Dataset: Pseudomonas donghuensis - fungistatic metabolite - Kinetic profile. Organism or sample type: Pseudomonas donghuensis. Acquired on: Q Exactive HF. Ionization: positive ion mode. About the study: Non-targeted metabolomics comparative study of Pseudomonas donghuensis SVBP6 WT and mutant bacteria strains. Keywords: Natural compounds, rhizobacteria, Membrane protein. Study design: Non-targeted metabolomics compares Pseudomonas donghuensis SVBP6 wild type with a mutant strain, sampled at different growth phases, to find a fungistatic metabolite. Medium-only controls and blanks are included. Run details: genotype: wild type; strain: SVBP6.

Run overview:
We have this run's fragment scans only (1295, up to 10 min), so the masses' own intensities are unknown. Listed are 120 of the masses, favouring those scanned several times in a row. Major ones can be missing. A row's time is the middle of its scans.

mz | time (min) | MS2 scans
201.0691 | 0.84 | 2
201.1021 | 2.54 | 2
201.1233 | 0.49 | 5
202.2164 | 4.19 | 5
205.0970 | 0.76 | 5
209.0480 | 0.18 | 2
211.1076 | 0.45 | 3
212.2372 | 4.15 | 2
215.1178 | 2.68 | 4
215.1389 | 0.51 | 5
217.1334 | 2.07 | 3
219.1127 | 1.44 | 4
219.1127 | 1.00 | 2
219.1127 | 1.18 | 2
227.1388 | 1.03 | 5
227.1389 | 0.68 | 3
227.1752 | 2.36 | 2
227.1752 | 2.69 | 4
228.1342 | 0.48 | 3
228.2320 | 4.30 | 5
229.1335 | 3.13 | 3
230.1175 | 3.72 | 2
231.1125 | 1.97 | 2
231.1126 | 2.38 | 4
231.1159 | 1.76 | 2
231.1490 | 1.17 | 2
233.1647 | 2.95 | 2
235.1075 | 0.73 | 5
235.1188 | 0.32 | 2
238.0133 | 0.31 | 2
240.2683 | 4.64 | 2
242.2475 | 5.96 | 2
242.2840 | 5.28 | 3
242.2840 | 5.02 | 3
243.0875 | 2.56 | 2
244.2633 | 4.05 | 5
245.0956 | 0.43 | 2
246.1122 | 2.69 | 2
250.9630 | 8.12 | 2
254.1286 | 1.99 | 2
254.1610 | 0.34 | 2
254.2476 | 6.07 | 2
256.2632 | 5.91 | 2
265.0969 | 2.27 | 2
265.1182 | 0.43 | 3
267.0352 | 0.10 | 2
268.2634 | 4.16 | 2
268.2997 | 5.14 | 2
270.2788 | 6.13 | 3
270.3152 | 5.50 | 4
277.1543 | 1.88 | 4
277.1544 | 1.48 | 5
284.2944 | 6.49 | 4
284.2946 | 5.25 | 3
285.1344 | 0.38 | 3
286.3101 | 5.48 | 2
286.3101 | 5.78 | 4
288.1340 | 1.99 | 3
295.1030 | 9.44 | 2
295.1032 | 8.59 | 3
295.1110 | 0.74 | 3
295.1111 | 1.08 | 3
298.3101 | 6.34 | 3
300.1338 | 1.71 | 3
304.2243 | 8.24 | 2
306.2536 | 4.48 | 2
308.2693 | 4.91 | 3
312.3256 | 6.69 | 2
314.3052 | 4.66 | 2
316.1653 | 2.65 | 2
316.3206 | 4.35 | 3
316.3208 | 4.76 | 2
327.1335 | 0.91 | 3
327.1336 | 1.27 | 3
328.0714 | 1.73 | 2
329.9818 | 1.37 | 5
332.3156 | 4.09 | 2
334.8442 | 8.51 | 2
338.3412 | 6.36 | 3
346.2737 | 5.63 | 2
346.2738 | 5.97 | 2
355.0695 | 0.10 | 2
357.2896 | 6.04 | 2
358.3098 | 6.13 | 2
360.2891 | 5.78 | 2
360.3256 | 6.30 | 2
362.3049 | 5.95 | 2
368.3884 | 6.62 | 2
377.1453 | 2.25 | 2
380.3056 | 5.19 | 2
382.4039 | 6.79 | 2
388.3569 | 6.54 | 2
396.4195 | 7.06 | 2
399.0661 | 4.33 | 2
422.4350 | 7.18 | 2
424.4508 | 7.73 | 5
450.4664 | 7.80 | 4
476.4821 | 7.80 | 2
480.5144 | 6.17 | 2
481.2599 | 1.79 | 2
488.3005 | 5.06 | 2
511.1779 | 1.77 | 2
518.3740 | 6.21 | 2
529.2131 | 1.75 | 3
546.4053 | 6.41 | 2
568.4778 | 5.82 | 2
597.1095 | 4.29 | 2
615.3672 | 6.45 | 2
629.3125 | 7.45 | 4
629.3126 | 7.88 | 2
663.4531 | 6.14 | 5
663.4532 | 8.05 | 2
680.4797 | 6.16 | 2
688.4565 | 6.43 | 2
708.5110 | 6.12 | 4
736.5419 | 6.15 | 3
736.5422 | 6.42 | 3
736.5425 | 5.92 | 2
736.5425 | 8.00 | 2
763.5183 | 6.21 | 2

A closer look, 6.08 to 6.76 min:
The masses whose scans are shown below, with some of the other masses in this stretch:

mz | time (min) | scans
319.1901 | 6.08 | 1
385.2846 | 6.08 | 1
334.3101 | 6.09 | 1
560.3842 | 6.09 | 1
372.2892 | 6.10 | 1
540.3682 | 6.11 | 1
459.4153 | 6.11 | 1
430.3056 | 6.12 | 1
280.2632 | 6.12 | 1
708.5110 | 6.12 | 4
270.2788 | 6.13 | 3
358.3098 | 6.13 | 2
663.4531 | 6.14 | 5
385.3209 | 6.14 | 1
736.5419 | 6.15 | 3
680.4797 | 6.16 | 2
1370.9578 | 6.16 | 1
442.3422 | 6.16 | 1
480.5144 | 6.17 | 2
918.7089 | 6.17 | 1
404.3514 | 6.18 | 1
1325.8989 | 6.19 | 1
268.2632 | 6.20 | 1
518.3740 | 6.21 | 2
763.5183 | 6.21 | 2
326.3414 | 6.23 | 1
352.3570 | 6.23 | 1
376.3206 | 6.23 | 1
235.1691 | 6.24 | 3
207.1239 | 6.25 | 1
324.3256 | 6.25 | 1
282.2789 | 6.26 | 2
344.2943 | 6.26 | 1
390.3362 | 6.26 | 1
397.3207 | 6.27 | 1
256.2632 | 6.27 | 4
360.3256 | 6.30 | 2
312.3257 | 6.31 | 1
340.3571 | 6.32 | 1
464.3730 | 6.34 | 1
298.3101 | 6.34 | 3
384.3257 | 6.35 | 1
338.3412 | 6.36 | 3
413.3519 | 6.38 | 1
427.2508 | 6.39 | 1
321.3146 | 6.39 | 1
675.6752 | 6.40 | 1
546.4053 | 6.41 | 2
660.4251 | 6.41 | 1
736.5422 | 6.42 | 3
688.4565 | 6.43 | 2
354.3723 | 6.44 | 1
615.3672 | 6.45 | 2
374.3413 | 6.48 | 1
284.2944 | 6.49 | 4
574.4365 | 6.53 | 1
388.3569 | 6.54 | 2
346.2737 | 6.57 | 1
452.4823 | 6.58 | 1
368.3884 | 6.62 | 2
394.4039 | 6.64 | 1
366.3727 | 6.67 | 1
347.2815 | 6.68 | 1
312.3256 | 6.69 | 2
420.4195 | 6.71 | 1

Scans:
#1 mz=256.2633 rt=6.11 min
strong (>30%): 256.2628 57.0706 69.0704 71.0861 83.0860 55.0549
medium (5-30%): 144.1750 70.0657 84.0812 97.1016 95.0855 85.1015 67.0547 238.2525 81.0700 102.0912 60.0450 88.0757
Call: Likely formula C16H33NO ([M+H]+, ion C16H34NO+).
Peak formulas, by exact mass:
- 256.2628 C16H34NO+ precursor
- 238.2525 C16H32N+ (loss of H2O)
- 144.1750 C9H22N+
- 102.0912 C5H12NO+
- 97.1016 C7H13+
- 95.0855 C7H11+
- 88.0757 C4H10NO+
- 85.1015 C6H13+
- 84.0812 C5H10N+
- 83.0860 C6H11+
- 81.0700 C6H9+
- 71.0861 C5H11+
- 70.0657 C4H8N+
- 69.0704 C5H9+
- 67.0547 C5H7+
- 60.0450 C2H6NO+
- 57.0706 C4H9+
- 55.0549 C4H7+

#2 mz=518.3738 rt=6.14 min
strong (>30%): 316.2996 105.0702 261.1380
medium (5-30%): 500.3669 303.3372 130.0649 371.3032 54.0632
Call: Fragments with one fitting formula: 130.0649 C9H8N+, 105.0702 C8H9+.

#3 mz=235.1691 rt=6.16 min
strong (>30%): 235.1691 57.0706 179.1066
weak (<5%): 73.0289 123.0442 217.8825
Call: Likely 3,5-Ditert-butyl-4-hydroxybenzaldehyde, CC(C)(C)c1cc(C=O)cc(C(C)(C)C)c1O (C15H22O2, [M+H]+).
Peak formulas, by exact mass:
- 235.1691 C15H23O2+ precursor
- 179.1066 C11H15O2+ from *c1cc(C=O)cc(C(C)(C)C)c1O
- 123.0442 C7H7O2+
- 73.0289 C3H5O2+
- 57.0706 C4H9+ from *C(C)(C)C
Candidates for C15H22O2 [M+H]+, with the chance of each:
- 3,5-Ditert-butyl-4-hydroxybenzaldehyde, CC(C)(C)c1cc(C=O)cc(C(C)(C)C)c1O, p=0.88
- 3,5-Di-tert-butylsalicylaldehyde, CC(C)(C)c1cc(C=O)c(O)c(C(C)(C)C)c1, p=0.06
- something else, p=0.06

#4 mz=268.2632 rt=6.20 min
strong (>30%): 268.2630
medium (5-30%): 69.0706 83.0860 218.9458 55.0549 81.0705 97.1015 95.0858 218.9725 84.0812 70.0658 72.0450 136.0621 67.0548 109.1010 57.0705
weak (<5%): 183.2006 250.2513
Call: Composition C17H34NO+; not identified further.
Peak formulas, by exact mass:
- 268.2630 C17H34NO+ precursor
- 109.1010 C8H13+
- 97.1015 C7H13+
- 95.0858 C7H11+
- 84.0812 C5H10N+
- 83.0860 C6H11+
- 81.0705 C6H9+
- 72.0450 C3H6NO+
- 70.0658 C4H8N+
- 69.0706 C5H9+
- 67.0548 C5H7+
- 57.0705 C4H9+
- 55.0549 C4H7+
Candidates for C17H33NO [M+H]+, with the chance of each:
- N-cycloheptadecylidenehydroxylamine, ON=C1CCCCCCCCCCCCCCCC1, p=0.09
- 17-iminoheptadecan-2-one, CC(=O)CCCCCCCCCCCCCCC=N, p=0.09
- CCCCCCCCC=CCCCCCCCN=O (in silico), p=0.07
- something else, p=0.75

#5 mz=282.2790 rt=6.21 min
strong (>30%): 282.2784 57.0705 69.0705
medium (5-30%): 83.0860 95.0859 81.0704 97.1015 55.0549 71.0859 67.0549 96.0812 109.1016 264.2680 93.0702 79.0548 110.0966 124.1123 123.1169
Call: Composition C18H36NO+; not identified further. Possibly formed in the source.
Peak formulas, by exact mass:
- 282.2784 C18H36NO+ precursor
- 264.2680 C18H34N+ (loss of H2O)
- 124.1123 C8H14N+
- 123.1169 C9H15+
- 110.0966 C7H12N+
- 109.1016 C8H13+
- 97.1015 C7H13+
- 96.0812 C6H10N+
- 95.0859 C7H11+
- 93.0702 C7H9+
- 83.0860 C6H11+
- 81.0704 C6H9+
- 79.0548 C6H7+
- 71.0859 C5H11+
- 69.0705 C5H9+
- 67.0549 C5H7+
- 57.0705 C4H9+
- 55.0549 C4H7+

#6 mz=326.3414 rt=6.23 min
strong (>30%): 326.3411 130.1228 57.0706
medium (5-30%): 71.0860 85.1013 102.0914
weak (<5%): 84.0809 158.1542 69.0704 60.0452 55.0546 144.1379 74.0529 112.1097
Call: Likely formula C21H43NO ([M+H]+, ion C21H44NO+).
Peak formulas, by exact mass:
- 326.3411 C21H44NO+ precursor
- 158.1542 C9H20NO+
- 144.1379 C8H18NO+
- 130.1228 C7H16NO+
- 102.0914 C5H12NO+
- 85.1013 C6H13+
- 84.0809 C5H10N+
- 71.0860 C5H11+
- 69.0704 C5H9+
- 60.0452 C2H6NO+
- 57.0706 C4H9+
- 55.0546 C4H7+

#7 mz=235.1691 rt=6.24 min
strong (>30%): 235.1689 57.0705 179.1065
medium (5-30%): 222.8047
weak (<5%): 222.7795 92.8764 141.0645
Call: Tentatively 3,5-Ditert-butyl-4-hydroxybenzaldehyde, CC(C)(C)c1cc(C=O)cc(C(C)(C)C)c1O (C15H22O2, [M+H]+).
Peak formulas, by exact mass:
- 235.1689 C15H23O2+ precursor
- 179.1065 C11H15O2+ (loss of C4H8)
- 57.0705 C4H9+
Candidates for C15H22O2 [M+H]+, with the chance of each:
- 3,5-Ditert-butyl-4-hydroxybenzaldehyde, CC(C)(C)c1cc(C=O)cc(C(C)(C)C)c1O, p=0.53
- 3,5-Di-tert-butylsalicylaldehyde, CC(C)(C)c1cc(C=O)c(O)c(C(C)(C)C)c1, p=0.05
- something else, p=0.42

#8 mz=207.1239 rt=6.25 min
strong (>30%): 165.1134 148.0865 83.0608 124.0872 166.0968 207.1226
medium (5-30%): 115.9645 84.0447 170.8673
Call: Composition C10H15N4O+; not identified further.
Peak formulas, by exact mass:
- 207.1226 C10H15N4O+ precursor
- 166.0968 C8H12N3O+ (loss of C2H3N)
- 165.1134 C8H13N4+ (loss of C2H2O)
- 148.0865 C8H10N3+ (loss of C2H5NO)
- 124.0872 C6H10N3+ (loss of C4H5NO)
- 84.0447 C4H6NO+
- 83.0608 C4H7N2+

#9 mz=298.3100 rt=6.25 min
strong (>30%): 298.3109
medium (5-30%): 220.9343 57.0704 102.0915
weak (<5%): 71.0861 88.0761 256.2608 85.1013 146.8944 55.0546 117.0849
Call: Likely formula C19H39NO ([M+H]+, ion C19H40NO+).
Peak formulas, by exact mass:
- 298.3109 C19H40NO+ precursor
- 102.0915 C5H12NO+
- 88.0761 C4H10NO+
- 85.1013 C6H13+
- 71.0861 C5H11+
- 57.0704 C4H9+
- 55.0546 C4H7+
Candidates for C19H39NO [M+H]+, with the chance of each:
- 4-pentadecylmorpholine, CCCCCCCCCCCCCCCN1CCOCC1, p=0.46
- Hexadecanoic acid propylamide, CCCCCCCCCCCCCCCC(=O)NCCC, p=0.05
- something else, p=0.49

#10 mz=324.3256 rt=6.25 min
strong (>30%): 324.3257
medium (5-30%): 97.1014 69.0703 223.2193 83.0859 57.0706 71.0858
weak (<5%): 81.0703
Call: Composition C21H42NO+; not identified further.
Peak formulas, by exact mass:
- 324.3257 C21H42NO+ precursor
- 97.1014 C7H13+
- 83.0859 C6H11+
- 81.0703 C6H9+
- 71.0858 C5H11+
- 69.0703 C5H9+
- 57.0706 C4H9+

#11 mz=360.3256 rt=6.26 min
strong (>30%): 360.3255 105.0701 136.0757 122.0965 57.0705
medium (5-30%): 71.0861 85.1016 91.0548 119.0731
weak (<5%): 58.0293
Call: Likely formula C24H41NO ([M+H]+, ion C24H42NO+).
Peak formulas, by exact mass:
- 360.3255 C24H42NO+ precursor
- 136.0757 C8H10NO+
- 122.0965 C8H12N+
- 105.0701 C8H9+
- 91.0548 C7H7+
- 85.1016 C6H13+
- 71.0861 C5H11+
- 58.0293 C2H4NO+
- 57.0705 C4H9+

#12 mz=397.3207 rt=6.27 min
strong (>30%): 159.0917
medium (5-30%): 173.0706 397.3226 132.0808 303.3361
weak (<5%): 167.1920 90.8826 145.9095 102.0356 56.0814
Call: Tentative composition C26H41N2O+.
Peak formulas, by exact mass:
- 397.3226 C26H41N2O+ precursor
- 173.0706 C10H9N2O+
- 159.0917 C10H11N2+
- 132.0808 C9H10N+

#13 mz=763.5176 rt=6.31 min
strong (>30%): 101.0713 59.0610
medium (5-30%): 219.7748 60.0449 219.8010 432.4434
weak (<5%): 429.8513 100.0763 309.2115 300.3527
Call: Fragments with one fitting formula: 101.0713 C4H9N2O+, 60.0449 C2H6NO+.

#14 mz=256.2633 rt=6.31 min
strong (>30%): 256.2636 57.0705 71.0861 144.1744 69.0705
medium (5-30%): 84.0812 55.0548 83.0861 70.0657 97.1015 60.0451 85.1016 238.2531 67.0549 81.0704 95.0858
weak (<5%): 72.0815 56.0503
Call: Likely formula C16H33NO ([M+H]+, ion C16H34NO+).
Peak formulas, by exact mass:
- 256.2636 C16H34NO+ precursor
- 238.2531 C16H32N+ (loss of H2O)
- 144.1744 C9H22N+
- 97.1015 C7H13+
- 95.0858 C7H11+
- 85.1016 C6H13+
- 84.0812 C5H10N+
- 83.0861 C6H11+
- 81.0704 C6H9+
- 72.0815 C4H10N+
- 71.0861 C5H11+
- 70.0657 C4H8N+
- 69.0705 C5H9+
- 67.0549 C5H7+
- 60.0451 C2H6NO+
- 57.0705 C4H9+
- 56.0503 C3H6N+
- 55.0548 C4H7+

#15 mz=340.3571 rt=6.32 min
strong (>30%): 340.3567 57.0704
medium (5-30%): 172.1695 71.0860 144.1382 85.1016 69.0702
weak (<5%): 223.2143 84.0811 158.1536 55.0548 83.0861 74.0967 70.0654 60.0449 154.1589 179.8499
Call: Likely formula C22H45NO ([M+H]+, ion C22H46NO+).
Peak formulas, by exact mass:
- 340.3567 C22H46NO+ precursor
- 172.1695 C10H22NO+
- 158.1536 C9H20NO+
- 154.1589 C10H20N+
- 144.1382 C8H18NO+
- 85.1016 C6H13+
- 84.0811 C5H10N+
- 83.0861 C6H11+
- 74.0967 C4H12N+
- 71.0860 C5H11+
- 70.0654 C4H8N+
- 69.0702 C5H9+
- 60.0449 C2H6NO+
- 57.0704 C4H9+
- 55.0548 C4H7+

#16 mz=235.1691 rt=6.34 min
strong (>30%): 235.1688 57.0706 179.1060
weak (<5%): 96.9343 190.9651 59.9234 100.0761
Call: Tentatively 3,5-Ditert-butyl-4-hydroxybenzaldehyde, CC(C)(C)c1cc(C=O)cc(C(C)(C)C)c1O (C15H22O2, [M+H]+).
Peak formulas, by exact mass:
- 235.1688 C15H23O2+ precursor
- 179.1060 C11H15O2+ (loss of C4H8)
- 57.0706 C4H9+
Candidates for C15H22O2 [M+H]+, with the chance of each:
- 3,5-Ditert-butyl-4-hydroxybenzaldehyde, CC(C)(C)c1cc(C=O)cc(C(C)(C)C)c1O, p=0.52
- 3,5-Di-tert-butylsalicylaldehyde, CC(C)(C)c1cc(C=O)c(O)c(C(C)(C)C)c1, p=0.05
- something else, p=0.43

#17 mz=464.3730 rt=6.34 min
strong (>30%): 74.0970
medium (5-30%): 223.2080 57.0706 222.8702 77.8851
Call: Composition C28H50NO4+; not identified further.
Peak formulas, by exact mass:
- 74.0970 C4H12N+
- 57.0706 C4H9+

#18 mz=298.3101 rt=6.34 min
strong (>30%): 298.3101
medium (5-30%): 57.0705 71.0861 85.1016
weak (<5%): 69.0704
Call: Composition C19H40NO+; not identified further.
Peak formulas, by exact mass:
- 298.3101 C19H40NO+ precursor
- 85.1016 C6H13+
- 71.0861 C5H11+
- 69.0704 C5H9+
- 57.0705 C4H9+

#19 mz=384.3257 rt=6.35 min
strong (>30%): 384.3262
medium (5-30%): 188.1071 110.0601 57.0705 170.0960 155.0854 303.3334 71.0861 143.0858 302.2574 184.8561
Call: Tentative composition C26H42NO+.
Peak formulas, by exact mass:
- 384.3262 C26H42NO+ precursor
- 188.1071 C12H14NO+
- 170.0960 C12H12N+
- 155.0854 C12H11+
- 143.0858 C11H11+
- 110.0601 C6H8NO+
- 71.0861 C5H11+
- 57.0705 C4H9+

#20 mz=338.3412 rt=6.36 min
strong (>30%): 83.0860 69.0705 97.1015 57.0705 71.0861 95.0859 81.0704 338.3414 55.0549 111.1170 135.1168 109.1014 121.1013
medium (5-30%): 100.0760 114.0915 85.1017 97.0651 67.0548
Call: Composition C22H44NO+; not identified further. Possibly formed in the source.
Peak formulas, by exact mass:
- 338.3414 C22H44NO+ precursor
- 135.1168 C10H15+
- 121.1013 C9H13+
- 114.0915 C6H12NO+
- 111.1170 C8H15+
- 109.1014 C8H13+
- 100.0760 C5H10NO+
- 97.1015 C7H13+
- 97.0651 C6H9O+
- 95.0859 C7H11+
- 85.1017 C6H13+
- 83.0860 C6H11+
- 81.0704 C6H9+
- 71.0861 C5H11+
- 69.0705 C5H9+
- 67.0548 C5H7+
- 57.0705 C4H9+
- 55.0549 C4H7+

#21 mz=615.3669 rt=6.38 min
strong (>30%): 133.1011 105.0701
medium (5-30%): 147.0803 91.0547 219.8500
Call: Formula candidates: C39H51O6+ 0.60. Top candidate: [M+H]+ of C39H50O6. Under C39H51O6+: fragments: 147.0803 C10H11O+, 133.1011 C10H13+, 105.0701 C8H9+, 91.0547 C7H7+.

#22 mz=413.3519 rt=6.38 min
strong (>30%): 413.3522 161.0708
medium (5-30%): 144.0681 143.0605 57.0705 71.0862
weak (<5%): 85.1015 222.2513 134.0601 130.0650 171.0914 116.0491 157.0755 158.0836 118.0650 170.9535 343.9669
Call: Formula candidates: C27H45N2O+ 0.76. Top candidate: [M+H]+ of C27H44N2O. Under C27H45N2O+: assigned ions: 171.0914 C11H11N2+, 161.0708 C9H9N2O+, 157.0755 C10H9N2+, 143.0605 C9H7N2+, 134.0601 C8H8NO+, 130.0650 C9H8N+, 118.0650 C8H8N+, 116.0491 C8H6N+, 85.1015 C6H13+, 71.0862 C5H11+, 57.0705 C4H9+.

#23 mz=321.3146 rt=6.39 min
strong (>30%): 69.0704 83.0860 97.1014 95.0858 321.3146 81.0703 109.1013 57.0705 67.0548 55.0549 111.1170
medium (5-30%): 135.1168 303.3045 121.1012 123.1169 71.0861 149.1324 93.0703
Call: Composition C22H41O+; not identified further. Possibly formed in the source.
Peak formulas, by exact mass:
- 321.3146 C22H41O+ precursor
- 303.3045 C22H39+ (loss of H2O)
- 149.1324 C11H17+
- 135.1168 C10H15+
- 123.1169 C9H15+
- 121.1012 C9H13+
- 111.1170 C8H15+
- 109.1013 C8H13+
- 97.1014 C7H13+
- 95.0858 C7H11+
- 93.0703 C7H9+
- 83.0860 C6H11+
- 81.0703 C6H9+
- 71.0861 C5H11+
- 69.0704 C5H9+
- 67.0548 C5H7+
- 57.0705 C4H9+
- 55.0549 C4H7+

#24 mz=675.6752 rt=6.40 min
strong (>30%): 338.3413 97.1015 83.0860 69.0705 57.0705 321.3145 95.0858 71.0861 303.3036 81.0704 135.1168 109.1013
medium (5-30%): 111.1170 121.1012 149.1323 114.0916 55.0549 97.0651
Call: Composition C44H87N2O2+; not identified further.
Peak formulas, by exact mass:
- 338.3413 C22H44NO+
- 321.3145 C22H41O+
- 149.1323 C11H17+
- 135.1168 C10H15+
- 121.1012 C9H13+
- 114.0916 C6H12NO+
- 111.1170 C8H15+
- 109.1013 C8H13+
- 97.1015 C7H13+
- 97.0651 C6H9O+
- 95.0858 C7H11+
- 83.0860 C6H11+
- 81.0704 C6H9+
- 71.0861 C5H11+
- 69.0705 C5H9+
- 57.0705 C4H9+
- 55.0549 C4H7+

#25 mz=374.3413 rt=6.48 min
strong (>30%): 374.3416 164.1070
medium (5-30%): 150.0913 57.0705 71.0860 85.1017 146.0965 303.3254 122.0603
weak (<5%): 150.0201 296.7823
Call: Likely formula C25H43NO ([M+H]+, ion C25H44NO+).
Peak formulas, by exact mass:
- 374.3416 C25H44NO+ precursor
- 164.1070 C10H14NO+
- 150.0913 C9H12NO+
- 146.0965 C10H12N+
- 122.0603 C7H8NO+
- 85.1017 C6H13+
- 71.0860 C5H11+
- 57.0705 C4H9+

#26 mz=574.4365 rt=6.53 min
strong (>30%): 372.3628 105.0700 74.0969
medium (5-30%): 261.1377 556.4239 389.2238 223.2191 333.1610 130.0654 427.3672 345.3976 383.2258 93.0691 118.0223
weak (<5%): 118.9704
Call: Formula candidates: C37H56N3O2+ 0.60. Top candidate: [M+H]+ of C37H55N3O2. Under C37H56N3O2+: peaks explained: 389.2238 C25H29N2O2+, 372.3628 C26H46N+, 333.1610 C21H21N2O2+, 130.0654 C9H8N+, 105.0700 C8H9+, 93.0691 C7H9+, 74.0969 C4H12N+.

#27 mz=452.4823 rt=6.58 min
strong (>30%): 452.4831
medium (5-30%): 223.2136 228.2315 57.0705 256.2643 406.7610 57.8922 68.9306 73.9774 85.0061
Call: Composition C30H62NO+; not identified further. This scan alone may not settle the call.

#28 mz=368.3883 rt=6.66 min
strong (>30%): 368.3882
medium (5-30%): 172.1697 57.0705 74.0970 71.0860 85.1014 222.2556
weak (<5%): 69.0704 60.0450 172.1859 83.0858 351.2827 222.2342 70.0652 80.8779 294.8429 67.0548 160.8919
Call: Likely formula C24H49NO ([M+H]+, ion C24H50NO+).
Peak formulas, by exact mass:
- 368.3882 C24H50NO+ precursor
- 172.1697 C10H22NO+
- 85.1014 C6H13+
- 83.0858 C6H11+
- 74.0970 C4H12N+
- 71.0860 C5H11+
- 70.0652 C4H8N+
- 69.0704 C5H9+
- 67.0548 C5H7+
- 60.0450 C2H6NO+
- 57.0705 C4H9+

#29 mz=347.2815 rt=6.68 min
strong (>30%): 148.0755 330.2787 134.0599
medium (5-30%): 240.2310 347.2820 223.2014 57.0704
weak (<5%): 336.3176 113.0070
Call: Fragments with one fitting formula: 148.0755 C9H10NO+, 134.0599 C8H8NO+.

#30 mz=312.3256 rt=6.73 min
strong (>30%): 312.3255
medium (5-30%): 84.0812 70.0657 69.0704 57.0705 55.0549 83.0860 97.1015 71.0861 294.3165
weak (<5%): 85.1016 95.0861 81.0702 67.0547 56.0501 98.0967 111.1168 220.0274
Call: Likely formula C20H41NO ([M+H]+, ion C20H42NO+).
Peak formulas, by exact mass:
- 312.3255 C20H42NO+ precursor
- 294.3165 C20H40N+ (loss of H2O)
- 111.1168 C8H15+
- 98.0967 C6H12N+
- 97.1015 C7H13+
- 95.0861 C7H11+
- 85.1016 C6H13+
- 84.0812 C5H10N+
- 83.0860 C6H11+
- 81.0702 C6H9+
- 71.0861 C5H11+
- 70.0657 C4H8N+
- 69.0704 C5H9+
- 67.0547 C5H7+
- 57.0705 C4H9+
- 56.0501 C3H6N+
- 55.0549 C4H7+

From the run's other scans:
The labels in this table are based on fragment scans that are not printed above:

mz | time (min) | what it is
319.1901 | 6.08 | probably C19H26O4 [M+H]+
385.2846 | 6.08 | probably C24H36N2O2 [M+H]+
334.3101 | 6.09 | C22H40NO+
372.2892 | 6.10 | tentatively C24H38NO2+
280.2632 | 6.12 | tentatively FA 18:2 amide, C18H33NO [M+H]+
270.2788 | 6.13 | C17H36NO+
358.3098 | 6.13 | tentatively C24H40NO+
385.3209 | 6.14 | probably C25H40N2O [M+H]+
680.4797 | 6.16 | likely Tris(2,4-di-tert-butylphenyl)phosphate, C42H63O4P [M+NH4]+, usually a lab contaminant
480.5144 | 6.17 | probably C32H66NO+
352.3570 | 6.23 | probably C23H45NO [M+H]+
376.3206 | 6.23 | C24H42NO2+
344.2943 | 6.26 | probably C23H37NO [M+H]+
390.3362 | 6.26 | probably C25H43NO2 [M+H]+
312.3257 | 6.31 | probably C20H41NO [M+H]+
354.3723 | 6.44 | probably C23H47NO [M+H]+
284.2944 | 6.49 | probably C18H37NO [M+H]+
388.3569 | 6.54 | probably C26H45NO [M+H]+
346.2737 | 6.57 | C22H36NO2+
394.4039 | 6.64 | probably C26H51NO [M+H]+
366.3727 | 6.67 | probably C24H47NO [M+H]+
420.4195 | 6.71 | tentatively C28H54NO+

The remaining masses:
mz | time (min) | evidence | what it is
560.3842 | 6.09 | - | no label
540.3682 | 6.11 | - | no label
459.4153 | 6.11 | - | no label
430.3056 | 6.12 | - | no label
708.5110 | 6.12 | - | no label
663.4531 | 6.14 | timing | probably [M+H]+ of the molecule that gives 680.4797 (likely Tris(2,4-di-tert-butylphenyl)phosphate), usually a lab contaminant
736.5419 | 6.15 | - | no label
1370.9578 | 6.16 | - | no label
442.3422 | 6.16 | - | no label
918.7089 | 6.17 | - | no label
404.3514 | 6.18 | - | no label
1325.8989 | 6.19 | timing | probably [2M+H]+ of the molecule that gives 680.4797 (likely Tris(2,4-di-tert-butylphenyl)phosphate), usually a lab contaminant
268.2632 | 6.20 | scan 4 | C17H34NO+
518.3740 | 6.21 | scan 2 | no label
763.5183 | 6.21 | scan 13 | no label
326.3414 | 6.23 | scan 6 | probably C21H43NO [M+H]+
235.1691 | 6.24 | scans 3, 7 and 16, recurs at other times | likely 3,5-Ditert-butyl-4-hydroxybenzaldehyde, C15H22O2 [M+H]+, usually a lab contaminant (perhaps background, or a peak's tail)
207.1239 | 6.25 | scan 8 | C10H15N4O+
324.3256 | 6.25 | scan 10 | C21H42NO+
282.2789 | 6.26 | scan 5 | C18H36NO+
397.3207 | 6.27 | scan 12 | tentatively C26H41N2O+
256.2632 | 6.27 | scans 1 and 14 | probably C16H33NO [M+H]+
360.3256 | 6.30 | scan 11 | probably C24H41NO [M+H]+
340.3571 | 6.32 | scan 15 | probably C22H45NO [M+H]+
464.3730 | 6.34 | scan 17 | C28H50NO4+
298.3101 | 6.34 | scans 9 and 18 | probably C19H39NO [M+H]+
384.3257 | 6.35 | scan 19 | tentatively C26H42NO+
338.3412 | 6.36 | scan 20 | C22H44NO+
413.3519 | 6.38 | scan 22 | no label
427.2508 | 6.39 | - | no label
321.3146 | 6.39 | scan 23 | C22H41O+
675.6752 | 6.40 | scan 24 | C44H87N2O2+
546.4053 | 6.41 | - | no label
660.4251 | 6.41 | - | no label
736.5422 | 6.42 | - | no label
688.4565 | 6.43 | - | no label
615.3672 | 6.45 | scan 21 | no label
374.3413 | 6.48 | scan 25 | probably C25H43NO [M+H]+
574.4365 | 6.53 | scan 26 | no label
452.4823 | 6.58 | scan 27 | probably C30H62NO+
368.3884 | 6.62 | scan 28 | probably C24H49NO [M+H]+
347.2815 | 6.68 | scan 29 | no label
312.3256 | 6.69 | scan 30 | probably C20H41NO [M+H]+

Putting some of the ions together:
- At 6.16 min, 3 masses probably come from one molecule, likely Tris(2,4-di-tert-butylphenyl)phosphate (C42H63O4P), usually a lab contaminant: 680.4797 [M+NH4]+, 663.4531 [M+H]+ and 1325.8989 [2M+H]+.